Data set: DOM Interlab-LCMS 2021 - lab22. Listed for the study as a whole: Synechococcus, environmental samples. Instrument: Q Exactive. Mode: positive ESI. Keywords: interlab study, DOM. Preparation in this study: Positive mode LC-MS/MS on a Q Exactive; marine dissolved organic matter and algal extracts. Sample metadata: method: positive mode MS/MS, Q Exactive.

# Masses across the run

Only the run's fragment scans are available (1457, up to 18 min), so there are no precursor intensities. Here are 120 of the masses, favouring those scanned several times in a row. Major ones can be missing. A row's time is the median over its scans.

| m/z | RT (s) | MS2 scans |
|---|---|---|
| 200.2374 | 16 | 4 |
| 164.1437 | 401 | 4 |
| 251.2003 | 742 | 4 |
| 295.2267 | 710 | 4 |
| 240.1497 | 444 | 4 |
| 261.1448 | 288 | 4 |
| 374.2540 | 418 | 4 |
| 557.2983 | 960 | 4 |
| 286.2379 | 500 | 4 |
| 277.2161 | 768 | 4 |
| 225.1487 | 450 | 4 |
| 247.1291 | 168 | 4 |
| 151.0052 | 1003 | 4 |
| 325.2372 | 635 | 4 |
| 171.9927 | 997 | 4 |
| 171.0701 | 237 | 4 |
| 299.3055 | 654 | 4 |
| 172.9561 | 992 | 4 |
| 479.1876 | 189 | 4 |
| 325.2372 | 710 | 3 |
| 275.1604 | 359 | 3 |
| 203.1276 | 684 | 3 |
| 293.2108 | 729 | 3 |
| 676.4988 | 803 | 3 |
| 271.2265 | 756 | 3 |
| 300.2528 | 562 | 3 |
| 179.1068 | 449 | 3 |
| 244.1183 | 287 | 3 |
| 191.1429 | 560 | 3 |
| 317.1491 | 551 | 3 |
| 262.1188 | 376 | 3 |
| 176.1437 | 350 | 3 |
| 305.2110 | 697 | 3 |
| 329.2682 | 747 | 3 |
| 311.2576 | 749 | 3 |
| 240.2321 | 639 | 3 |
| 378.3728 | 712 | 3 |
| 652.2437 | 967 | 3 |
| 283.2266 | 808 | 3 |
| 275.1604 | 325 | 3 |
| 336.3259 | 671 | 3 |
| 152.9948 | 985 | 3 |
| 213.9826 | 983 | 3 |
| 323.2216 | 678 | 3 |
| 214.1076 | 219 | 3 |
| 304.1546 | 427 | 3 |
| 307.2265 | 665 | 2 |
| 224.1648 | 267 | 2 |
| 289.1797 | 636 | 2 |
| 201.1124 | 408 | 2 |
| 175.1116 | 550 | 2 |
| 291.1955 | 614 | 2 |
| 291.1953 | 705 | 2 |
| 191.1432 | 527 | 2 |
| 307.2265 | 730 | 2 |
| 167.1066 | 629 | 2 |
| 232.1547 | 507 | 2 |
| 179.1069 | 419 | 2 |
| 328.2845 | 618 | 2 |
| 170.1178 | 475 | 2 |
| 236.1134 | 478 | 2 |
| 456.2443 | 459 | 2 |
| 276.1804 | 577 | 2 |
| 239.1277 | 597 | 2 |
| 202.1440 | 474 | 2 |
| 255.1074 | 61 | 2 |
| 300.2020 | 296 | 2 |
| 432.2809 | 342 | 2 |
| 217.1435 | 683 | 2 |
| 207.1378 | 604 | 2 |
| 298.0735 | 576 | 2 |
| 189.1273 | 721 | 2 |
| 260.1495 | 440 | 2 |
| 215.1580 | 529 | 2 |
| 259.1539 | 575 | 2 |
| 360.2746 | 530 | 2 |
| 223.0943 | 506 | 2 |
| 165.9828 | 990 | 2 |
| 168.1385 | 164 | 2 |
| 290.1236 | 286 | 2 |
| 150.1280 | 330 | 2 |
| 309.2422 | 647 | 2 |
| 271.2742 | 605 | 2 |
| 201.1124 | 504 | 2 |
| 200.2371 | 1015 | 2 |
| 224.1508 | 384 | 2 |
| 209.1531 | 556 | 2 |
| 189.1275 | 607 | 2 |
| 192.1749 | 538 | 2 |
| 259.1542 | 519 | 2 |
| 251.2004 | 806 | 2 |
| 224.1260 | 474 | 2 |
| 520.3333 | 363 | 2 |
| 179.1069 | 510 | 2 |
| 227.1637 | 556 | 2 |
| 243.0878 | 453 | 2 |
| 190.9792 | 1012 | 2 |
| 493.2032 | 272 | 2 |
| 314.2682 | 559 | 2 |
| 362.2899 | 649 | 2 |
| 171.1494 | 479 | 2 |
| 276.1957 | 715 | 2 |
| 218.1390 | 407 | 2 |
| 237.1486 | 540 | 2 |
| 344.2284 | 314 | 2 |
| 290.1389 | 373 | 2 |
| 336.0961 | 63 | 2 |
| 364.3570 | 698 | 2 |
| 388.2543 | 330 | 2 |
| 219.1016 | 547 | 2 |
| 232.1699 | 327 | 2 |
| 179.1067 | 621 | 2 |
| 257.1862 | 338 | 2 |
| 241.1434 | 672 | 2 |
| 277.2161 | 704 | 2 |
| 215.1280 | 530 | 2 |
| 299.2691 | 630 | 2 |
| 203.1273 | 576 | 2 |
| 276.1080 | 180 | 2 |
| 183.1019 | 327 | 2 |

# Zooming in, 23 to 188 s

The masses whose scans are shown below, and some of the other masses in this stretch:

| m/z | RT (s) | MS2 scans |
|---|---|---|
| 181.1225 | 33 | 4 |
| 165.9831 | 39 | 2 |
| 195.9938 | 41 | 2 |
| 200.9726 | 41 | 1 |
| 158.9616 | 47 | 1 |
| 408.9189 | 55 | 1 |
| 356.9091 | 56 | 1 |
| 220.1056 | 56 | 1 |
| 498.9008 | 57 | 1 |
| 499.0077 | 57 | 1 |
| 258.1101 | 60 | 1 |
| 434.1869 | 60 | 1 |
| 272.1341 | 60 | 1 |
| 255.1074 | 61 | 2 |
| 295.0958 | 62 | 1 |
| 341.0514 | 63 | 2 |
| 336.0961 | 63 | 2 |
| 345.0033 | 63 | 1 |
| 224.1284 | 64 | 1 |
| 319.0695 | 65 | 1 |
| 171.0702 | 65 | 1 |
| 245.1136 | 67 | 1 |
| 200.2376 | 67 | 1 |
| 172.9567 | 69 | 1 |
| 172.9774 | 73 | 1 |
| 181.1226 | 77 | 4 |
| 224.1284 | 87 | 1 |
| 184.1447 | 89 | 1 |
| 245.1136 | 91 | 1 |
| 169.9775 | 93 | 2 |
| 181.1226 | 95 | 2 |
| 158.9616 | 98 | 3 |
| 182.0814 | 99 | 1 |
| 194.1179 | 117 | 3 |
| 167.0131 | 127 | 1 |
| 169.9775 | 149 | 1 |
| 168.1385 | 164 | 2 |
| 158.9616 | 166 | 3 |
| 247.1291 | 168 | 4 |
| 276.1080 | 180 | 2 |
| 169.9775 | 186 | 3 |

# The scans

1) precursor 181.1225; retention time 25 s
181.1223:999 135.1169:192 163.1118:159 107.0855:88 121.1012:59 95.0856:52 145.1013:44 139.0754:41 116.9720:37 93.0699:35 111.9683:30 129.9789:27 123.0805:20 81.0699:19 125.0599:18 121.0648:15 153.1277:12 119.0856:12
[M+H]+ of Dihydroactinidiolide (C11H16O2); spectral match. CC1(C)CCCC2(C)OC(=O)C=C12.
Fragment ions:
- 181.1223: precursor
- 163.1118: C11H15O+
- 153.1277: C10H17O+
- 145.1013: C11H13+
- 139.0754: C8H11O2+
- 135.1169: C10H15+
- 125.0599: C7H9O2+
- 123.0805: C8H11O+
- 121.1012: C9H13+
- 121.0648: C8H9O+
- 119.0856: C9H11+
- 107.0855: C8H11+
- 95.0856: C7H11+
- 93.0699: C7H9+
- 81.0699: C6H9+

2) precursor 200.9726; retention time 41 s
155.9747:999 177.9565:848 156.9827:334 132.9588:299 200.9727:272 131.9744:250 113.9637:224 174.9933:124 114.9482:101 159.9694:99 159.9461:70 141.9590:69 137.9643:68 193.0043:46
Likely inorganic or metal-containing ion.

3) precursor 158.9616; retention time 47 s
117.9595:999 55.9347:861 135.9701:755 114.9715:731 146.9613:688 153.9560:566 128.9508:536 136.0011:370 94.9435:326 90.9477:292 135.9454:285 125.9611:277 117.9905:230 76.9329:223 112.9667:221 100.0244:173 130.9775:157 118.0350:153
Likely salt cluster ion.

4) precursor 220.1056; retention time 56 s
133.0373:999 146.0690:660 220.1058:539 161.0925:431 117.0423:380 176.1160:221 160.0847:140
Ion C9H15N3NaO2+, likely [M+Na]+ of C9H15N3O2; structure open.
Possible structures for C9H15N3O2 [M+Na]+ (probability):
- Hercynine, C[N+](C)(C)C(Cc1cnc[nH]1)C(=O)[O-]: 35%
- 2-[ethyl(methyl)amino]-3-(1H-imidazol-5-yl)propanoic acid, CCN(C)C(Cc1cnc[nH]1)C(=O)O: 10%
- something else: 55%
Fragment ions:
- 220.1058: precursor
- 176.1160: C8H15N3Na+
- 160.0847: C7H11N3Na+
- 146.0690: C6H9N3Na+
- 133.0373: C5H6N2NaO+
- 117.0423: C5H6N2Na+

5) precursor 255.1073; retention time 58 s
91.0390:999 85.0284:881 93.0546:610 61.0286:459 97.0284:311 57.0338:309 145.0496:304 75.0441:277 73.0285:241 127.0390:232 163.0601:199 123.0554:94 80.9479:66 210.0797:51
Tentatively OCC(O)COC1OC(CO)C(O)C(O)C1O or a related isomer (C9H18O8, [M+H]+).
Fragment ions:
- 163.0601: C6H11O5+
- 145.0496: C6H9O4+
- 127.0390: C6H7O3+
- 97.0284: C5H5O2+
- 93.0546: C3H9O3+
- 91.0390: C3H7O3+
- 85.0284: C4H5O2+
- 75.0441: C3H7O2+
- 73.0285: C3H5O2+
- 61.0286: C2H5O2+
- 57.0338: C3H5O+

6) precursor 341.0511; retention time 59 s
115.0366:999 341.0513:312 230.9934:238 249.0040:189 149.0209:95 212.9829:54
[M+Na]+ of C9H18O10S; probably O=S(=O)(O)CC1OC(OCC(O)CO)C(O)C(O)C1O or a near isomer.
Fragment ions:
- 341.0513: precursor
- 249.0040: C6H10NaO7S+
- 115.0366: C3H8NaO3+

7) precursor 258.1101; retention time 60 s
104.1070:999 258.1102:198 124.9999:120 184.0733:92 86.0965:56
Level 2: Glycero-3-phosphocholine | C8H20NO6P | [M+H]+ | C[N+](C)(C)CCOP(=O)([O-])OCC(O)CO Regioisomers cannot be ruled out by MS2.
Fragment ions:
- 258.1102: precursor
- 184.0733: C5H15NO4P+
- 124.9999: C2H6O4P+
- 104.1070: C5H14NO+
- 86.0965: C5H12N+

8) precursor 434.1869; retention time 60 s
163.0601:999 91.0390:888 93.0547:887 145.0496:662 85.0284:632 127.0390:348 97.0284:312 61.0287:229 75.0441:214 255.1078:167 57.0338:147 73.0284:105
Ion C15H32NO13+, likely [M+NH4]+ of C15H28O13; structure open.
Possible structures for C15H28O13 [M+NH4]+ (probability):
- OCC(O)COC1OC(COC2OC(CO)C(O)C(O)C2O)C(O)C(O)C1O: 9%
- OCC1OC(OCC(O)COC2OC(CO)C(O)C(O)C2O)C(O)C(O)C1O: 5%
- 2-(D-glucopyranosyloxy)-3-hydroxypropyl D-galactopyranoside, OCC(COC1OC(CO)C(O)C(O)C1O)OC1OC(CO)C(O)C(O)C1O: 4%
- something else: 82%
Fragment ions:
- 255.1078: C9H19O8+
- 163.0601: C6H11O5+
- 145.0496: C6H9O4+
- 127.0390: C6H7O3+
- 97.0284: C5H5O2+
- 93.0547: C3H9O3+
- 91.0390: C3H7O3+
- 85.0284: C4H5O2+
- 75.0441: C3H7O2+
- 73.0284: C3H5O2+
- 61.0287: C2H5O2+
- 57.0338: C3H5O+

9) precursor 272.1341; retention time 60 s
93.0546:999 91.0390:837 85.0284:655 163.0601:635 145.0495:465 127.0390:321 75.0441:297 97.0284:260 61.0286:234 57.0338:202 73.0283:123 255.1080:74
Appears at about the same time as scan 5, and the two masses fit one molecule, C9H18O8, as [M+H]+ there and [M+NH4]+ here. Without that clue: Tentatively 2-(alpha-galactosyl)glycerol, OCC(CO)OC1OC(CO)C(O)C(O)C1O or a related isomer (C9H18O8, [M+NH4]+). Likely class: Glycerolipids.
Fragment ions:
- 255.1080: C9H19O8+
- 163.0601: C6H11O5+
- 145.0495: C6H9O4+
- 127.0390: C6H7O3+
- 97.0284: C5H5O2+
- 93.0546: C3H9O3+
- 91.0390: C3H7O3+
- 85.0284: C4H5O2+
- 75.0441: C3H7O2+
- 73.0283: C3H5O2+
- 61.0286: C2H5O2+
- 57.0338: C3H5O+

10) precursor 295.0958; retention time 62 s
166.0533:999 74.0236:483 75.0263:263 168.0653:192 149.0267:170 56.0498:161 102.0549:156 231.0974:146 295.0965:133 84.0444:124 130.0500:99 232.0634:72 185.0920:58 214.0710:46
Tentatively gamma-Glutamyl-methionine sulfoxide, C[S+]([O-])CCC(NC(=O)CCC(N)C(=O)O)C(=O)O (C10H18N2O6S, [M+H]+).
Possible structures for C10H18N2O6S [M+H]+ (probability):
- gamma-Glutamyl-methionine sulfoxide, C[S+]([O-])CCC(NC(=O)CCC(N)C(=O)O)C(=O)O: 55%
- C[S+]([O-])CCC(NC(=O)C(N)CCC(=O)O)C(=O)O: 4%
- something else: 41%
Fragment ions:
- 295.0965: precursor
- 232.0634: C9H14NO4S+
- 231.0974: C9H15N2O5+
- 214.0710: C9H12NO5+
- 185.0920: C8H13N2O3+
- 168.0653: C8H10NO3+
- 166.0533: C5H12NO3S+
- 149.0267: C5H9O3S+
- 130.0500: C5H8NO3+
- 102.0549: C4H8NO2+
- 84.0444: C4H6NO+
- 75.0263: C3H7S+
- 74.0236: C2H4NO2+
- 56.0498: C3H6N+

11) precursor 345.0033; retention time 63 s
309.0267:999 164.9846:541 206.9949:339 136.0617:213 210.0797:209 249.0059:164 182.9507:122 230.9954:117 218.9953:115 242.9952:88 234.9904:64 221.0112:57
Mass differences fit HCl to 309.0267, C6H10O5 to 182.9507. Small ions: 136.0617 C5H6N5+. Possible markers: 136.0617 (protonated adenine). No confident formula. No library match.

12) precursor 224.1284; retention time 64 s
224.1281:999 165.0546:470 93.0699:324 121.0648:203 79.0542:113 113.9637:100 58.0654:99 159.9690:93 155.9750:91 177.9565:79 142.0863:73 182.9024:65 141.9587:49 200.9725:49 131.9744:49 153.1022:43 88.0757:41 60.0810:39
Ion formula C12H18NO3+; adduct and structure open.
Fragment ions:
- 224.1281: precursor
- 165.0546: C9H9O3+
- 142.0863: C7H12NO2+
- 121.0648: C8H9O+
- 93.0699: C7H9+
- 88.0757: C4H10NO+
- 79.0542: C6H7+
- 60.0810: C3H10N+
- 58.0654: C3H8N+

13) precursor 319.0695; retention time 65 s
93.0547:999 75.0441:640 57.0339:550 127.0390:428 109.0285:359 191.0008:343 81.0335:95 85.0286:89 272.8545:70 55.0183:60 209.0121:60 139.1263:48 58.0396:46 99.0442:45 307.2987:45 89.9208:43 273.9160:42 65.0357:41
Appears at about the same time as scan 6, and together they fit one molecule, C9H18O10S, as [M+Na]+ there and [M+H]+ here. So this ion is probably C9H19O10S+.
Possible structures for C9H18O10S [M+H]+ (probability):
- O=S(=O)(O)CC1OC(OCC(O)CO)C(O)C(O)C1O: 48%
- O=S(=O)(O)CC1OC(OC(CO)CO)C(O)C(O)C1O: 12%
- something else: 40%
Fragment ions:
- 209.0121: C6H9O6S+
- 191.0008: C6H7O5S+
- 127.0390: C6H7O3+
- 109.0285: C6H5O2+
- 99.0442: C5H7O2+
- 93.0547: C3H9O3+
- 85.0286: C4H5O2+
- 81.0335: C5H5O+
- 75.0441: C3H7O2+
- 57.0339: C3H5O+
- 55.0183: C3H3O+

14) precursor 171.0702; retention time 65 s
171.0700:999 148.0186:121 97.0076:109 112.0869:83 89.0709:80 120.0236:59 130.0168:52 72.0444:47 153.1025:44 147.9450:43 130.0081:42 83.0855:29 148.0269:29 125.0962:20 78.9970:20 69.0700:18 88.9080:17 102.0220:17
Small ions: 125.0962 C8H13O+, 112.0869 C5H10N3+, 83.0855 C6H11+, 69.0700 C5H9+. No confident formula. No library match.

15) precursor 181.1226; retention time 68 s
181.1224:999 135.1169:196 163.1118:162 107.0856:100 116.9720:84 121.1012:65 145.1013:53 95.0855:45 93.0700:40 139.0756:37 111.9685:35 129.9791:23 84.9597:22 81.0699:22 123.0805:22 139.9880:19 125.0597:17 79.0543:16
Tentatively Dihydroactinidiolide, CC1(C)CCCC2(C)OC(=O)C=C12 (C11H16O2, [M+H]+).
Possible structures for C11H16O2 [M+H]+ (probability):
- Dihydroactinidiolide, CC1(C)CCCC2(C)OC(=O)C=C12: 68%
- something else: 32%
Fragment ions:
- 181.1224: precursor
- 163.1118: C11H15O+
- 145.1013: C11H13+
- 139.0756: C8H11O2+
- 135.1169: C10H15+
- 125.0597: C7H9O2+
- 123.0805: C8H11O+
- 121.1012: C9H13+
- 107.0856: C8H11+
- 95.0855: C7H11+
- 93.0700: C7H9+
- 81.0699: C6H9+
- 79.0543: C6H7+

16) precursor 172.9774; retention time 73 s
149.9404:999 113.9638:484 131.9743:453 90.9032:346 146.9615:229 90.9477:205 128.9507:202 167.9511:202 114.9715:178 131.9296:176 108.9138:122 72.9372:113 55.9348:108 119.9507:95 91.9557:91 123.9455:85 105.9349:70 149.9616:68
Likely inorganic or metal-containing ion.

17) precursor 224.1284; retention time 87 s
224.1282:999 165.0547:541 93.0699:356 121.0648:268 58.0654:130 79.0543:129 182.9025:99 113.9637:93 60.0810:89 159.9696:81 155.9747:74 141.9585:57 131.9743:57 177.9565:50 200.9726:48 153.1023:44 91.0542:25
Ion formula C12H18NO3+; adduct and structure open.
Fragment ions:
- 224.1282: precursor
- 165.0547: C9H9O3+
- 121.0648: C8H9O+
- 93.0699: C7H9+
- 91.0542: C7H7+
- 79.0543: C6H7+
- 60.0810: C3H10N+
- 58.0654: C3H8N+

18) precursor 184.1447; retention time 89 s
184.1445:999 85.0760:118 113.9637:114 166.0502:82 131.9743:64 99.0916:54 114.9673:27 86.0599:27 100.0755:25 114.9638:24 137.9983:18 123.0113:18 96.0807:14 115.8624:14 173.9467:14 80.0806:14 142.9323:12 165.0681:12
Small ions: 100.0755 C5H10NO+, 99.0916 C5H11N2+, 96.0807 C6H10N+, 86.0599 C4H8NO+, 85.0760 C4H9N2+. No confident formula. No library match.

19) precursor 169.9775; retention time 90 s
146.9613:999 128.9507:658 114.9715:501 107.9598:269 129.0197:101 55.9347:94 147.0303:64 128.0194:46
Likely inorganic or metal-containing ion.

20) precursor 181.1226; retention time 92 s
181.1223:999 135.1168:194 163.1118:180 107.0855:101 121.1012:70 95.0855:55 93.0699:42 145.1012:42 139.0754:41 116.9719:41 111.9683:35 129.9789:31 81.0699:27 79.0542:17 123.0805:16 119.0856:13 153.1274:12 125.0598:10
Level 2: Dihydroactinidiolide | C11H16O2 | [M+H]+ | CC1(C)CCCC2(C)OC(=O)C=C12.
Fragment ions:
- 181.1223: precursor
- 163.1118: C11H15O+
- 153.1274: C10H17O+
- 145.1012: C11H13+
- 139.0754: C8H11O2+
- 135.1168: C10H15+
- 125.0598: C7H9O2+
- 123.0805: C8H11O+
- 121.1012: C9H13+
- 119.0856: C9H11+
- 107.0855: C8H11+
- 95.0855: C7H11+
- 93.0699: C7H9+
- 81.0699: C6H9+
- 79.0542: C6H7+

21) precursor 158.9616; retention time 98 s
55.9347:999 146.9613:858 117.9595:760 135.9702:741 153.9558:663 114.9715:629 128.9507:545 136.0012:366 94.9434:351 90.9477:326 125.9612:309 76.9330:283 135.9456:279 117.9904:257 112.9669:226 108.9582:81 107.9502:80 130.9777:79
Likely salt cluster ion.

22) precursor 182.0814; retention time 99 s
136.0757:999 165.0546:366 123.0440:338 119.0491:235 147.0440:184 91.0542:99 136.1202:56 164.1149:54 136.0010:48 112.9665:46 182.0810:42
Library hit: Tyrosine; C9H11NO3; [M+H]+; NC(Cc1ccc(O)cc1)C(=O)O.
Fragment ions:
- 182.0810: precursor
- 165.0546: C9H9O3+
- 147.0440: C9H7O2+
- 136.0757: C8H10NO+
- 123.0440: C7H7O2+
- 119.0491: C8H7O+
- 91.0542: C7H7+

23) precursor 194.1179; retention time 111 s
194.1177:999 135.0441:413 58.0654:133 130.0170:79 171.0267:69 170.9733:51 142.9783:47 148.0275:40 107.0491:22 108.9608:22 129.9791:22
Best ion formula, uncertain: C11H16NO2+. The call may need more than this one scan.
Fragment ions:
- 194.1177: precursor
- 135.0441: C8H7O2+
- 107.0491: C7H7O+
- 58.0654: C3H8N+

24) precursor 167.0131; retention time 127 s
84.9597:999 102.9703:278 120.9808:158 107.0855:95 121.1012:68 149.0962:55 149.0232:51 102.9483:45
Likely inorganic or metal-containing ion.

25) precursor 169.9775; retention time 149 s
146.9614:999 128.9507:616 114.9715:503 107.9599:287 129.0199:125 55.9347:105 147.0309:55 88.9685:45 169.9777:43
Likely inorganic or metal-containing ion.

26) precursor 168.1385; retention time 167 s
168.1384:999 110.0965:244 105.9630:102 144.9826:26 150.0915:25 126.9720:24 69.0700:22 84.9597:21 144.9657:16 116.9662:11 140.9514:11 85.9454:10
Ion formula C10H18NO+; adduct and structure open.
Fragment ions:
- 168.1384: precursor
- 110.0965: C7H12N+
- 69.0700: C5H9+

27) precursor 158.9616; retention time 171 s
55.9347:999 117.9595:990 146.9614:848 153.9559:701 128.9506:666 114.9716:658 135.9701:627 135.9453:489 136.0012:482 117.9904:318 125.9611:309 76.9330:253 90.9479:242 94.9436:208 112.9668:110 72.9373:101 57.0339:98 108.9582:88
Likely salt cluster ion.

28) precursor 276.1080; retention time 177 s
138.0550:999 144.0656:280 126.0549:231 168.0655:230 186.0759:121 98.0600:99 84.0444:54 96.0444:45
Ion formula C11H18NO7+; adduct and structure open. Likely class: Organooxygen compounds.
Fragment ions:
- 186.0759: C8H12NO4+
- 168.0655: C8H10NO3+
- 144.0656: C6H10NO3+
- 138.0550: C7H8NO2+
- 126.0549: C6H8NO2+
- 98.0600: C5H8NO+
- 96.0444: C5H6NO+
- 84.0444: C4H6NO+

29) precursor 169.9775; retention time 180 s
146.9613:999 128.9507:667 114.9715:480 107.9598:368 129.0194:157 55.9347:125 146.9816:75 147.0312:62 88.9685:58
Likely inorganic or metal-containing ion.

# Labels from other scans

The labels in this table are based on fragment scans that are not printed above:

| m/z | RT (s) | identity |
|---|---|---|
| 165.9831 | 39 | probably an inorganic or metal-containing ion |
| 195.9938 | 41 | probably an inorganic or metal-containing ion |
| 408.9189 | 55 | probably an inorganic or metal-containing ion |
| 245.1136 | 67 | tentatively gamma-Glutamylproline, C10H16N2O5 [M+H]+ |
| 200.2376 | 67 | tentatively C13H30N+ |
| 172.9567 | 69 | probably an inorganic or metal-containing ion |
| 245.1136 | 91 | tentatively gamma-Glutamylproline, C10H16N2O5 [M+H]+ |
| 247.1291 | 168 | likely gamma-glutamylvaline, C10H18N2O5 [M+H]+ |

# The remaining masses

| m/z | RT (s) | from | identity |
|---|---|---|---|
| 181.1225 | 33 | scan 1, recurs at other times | putatively Dihydroactinidiolide, C11H16O2 [M+H]+ (perhaps background, or a peak's tail) |
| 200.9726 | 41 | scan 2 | probably an inorganic or metal-containing ion |
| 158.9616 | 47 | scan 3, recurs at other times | probably a salt cluster ion (perhaps background, or a peak's tail) |
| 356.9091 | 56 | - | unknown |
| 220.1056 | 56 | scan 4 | probably C9H15N3O2 [M+Na]+ |
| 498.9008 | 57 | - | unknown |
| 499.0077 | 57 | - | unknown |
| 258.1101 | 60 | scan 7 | putatively Glycero-3-phosphocholine, C8H20NO6P [M+H]+ |
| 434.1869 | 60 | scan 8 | probably C15H28O13 [M+NH4]+ |
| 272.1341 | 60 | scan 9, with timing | tentatively 2-(alpha-galactosyl)glycerol or an isomer, C9H18O8 [M+NH4]+, though it may just be [M+NH4]+ of the molecule that gives 255.1074 (tentatively OCC(O)COC1OC(CO)C(O)C(O)C1O or an isomer) |
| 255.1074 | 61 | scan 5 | tentatively OCC(O)COC1OC(CO)C(O)C(O)C1O or an isomer, C9H18O8 [M+H]+ |
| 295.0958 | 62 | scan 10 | tentatively gamma-Glutamyl-methionine sulfoxide, C10H18N2O6S [M+H]+ |
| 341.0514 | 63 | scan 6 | likely O=S(=O)(O)CC1OC(OCC(O)CO)C(O)C(O)C1O or an isomer, C9H18O10S [M+Na]+ |
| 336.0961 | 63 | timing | probably [M+NH4]+ of the molecule that gives 341.0514 (likely O=S(=O)(O)CC1OC(OCC(O)CO)C(O)C(O)C1O or an isomer) |
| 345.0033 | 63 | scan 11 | unknown |
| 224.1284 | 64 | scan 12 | C12H18NO3+ |
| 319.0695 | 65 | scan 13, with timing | probably [M+H]+ of the molecule that gives 341.0514 (likely O=S(=O)(O)CC1OC(OCC(O)CO)C(O)C(O)C1O or an isomer) |
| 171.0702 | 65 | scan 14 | unknown |
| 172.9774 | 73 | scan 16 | probably an inorganic or metal-containing ion |
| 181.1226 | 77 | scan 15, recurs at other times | tentatively Dihydroactinidiolide, C11H16O2 [M+H]+ (perhaps background, or a peak's tail) |
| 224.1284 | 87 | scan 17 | C12H18NO3+ |
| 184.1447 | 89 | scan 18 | unknown |
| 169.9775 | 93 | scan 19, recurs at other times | probably an inorganic or metal-containing ion (perhaps background, or a peak's tail) |
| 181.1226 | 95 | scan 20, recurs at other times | putatively Dihydroactinidiolide, C11H16O2 [M+H]+ (perhaps background, or a peak's tail) |
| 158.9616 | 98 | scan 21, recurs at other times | probably a salt cluster ion (perhaps background, or a peak's tail) |
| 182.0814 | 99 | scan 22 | putatively Tyrosine, C9H11NO3 [M+H]+ |
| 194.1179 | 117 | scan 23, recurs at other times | tentatively C11H16NO2+ (perhaps background, or a peak's tail) |
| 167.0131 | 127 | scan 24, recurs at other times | probably an inorganic or metal-containing ion (perhaps background, or a peak's tail) |
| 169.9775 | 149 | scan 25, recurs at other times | probably an inorganic or metal-containing ion (perhaps background, or a peak's tail) |
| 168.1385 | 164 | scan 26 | C10H18NO+ |
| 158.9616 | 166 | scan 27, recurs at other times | probably a salt cluster ion (perhaps background, or a peak's tail) |
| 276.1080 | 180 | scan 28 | C11H18NO7+ |
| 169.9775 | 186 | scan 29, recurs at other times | probably an inorganic or metal-containing ion (perhaps background, or a peak's tail) |

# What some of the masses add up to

- At 63 s, 3 masses probably come from one molecule, likely O=S(=O)(O)CC1OC(OCC(O)CO)C(O)C(O)C1O or an isomer (C9H18O10S): 341.0514 [M+Na]+, 319.0695 [M+H]+ and 336.0961 [M+NH4]+.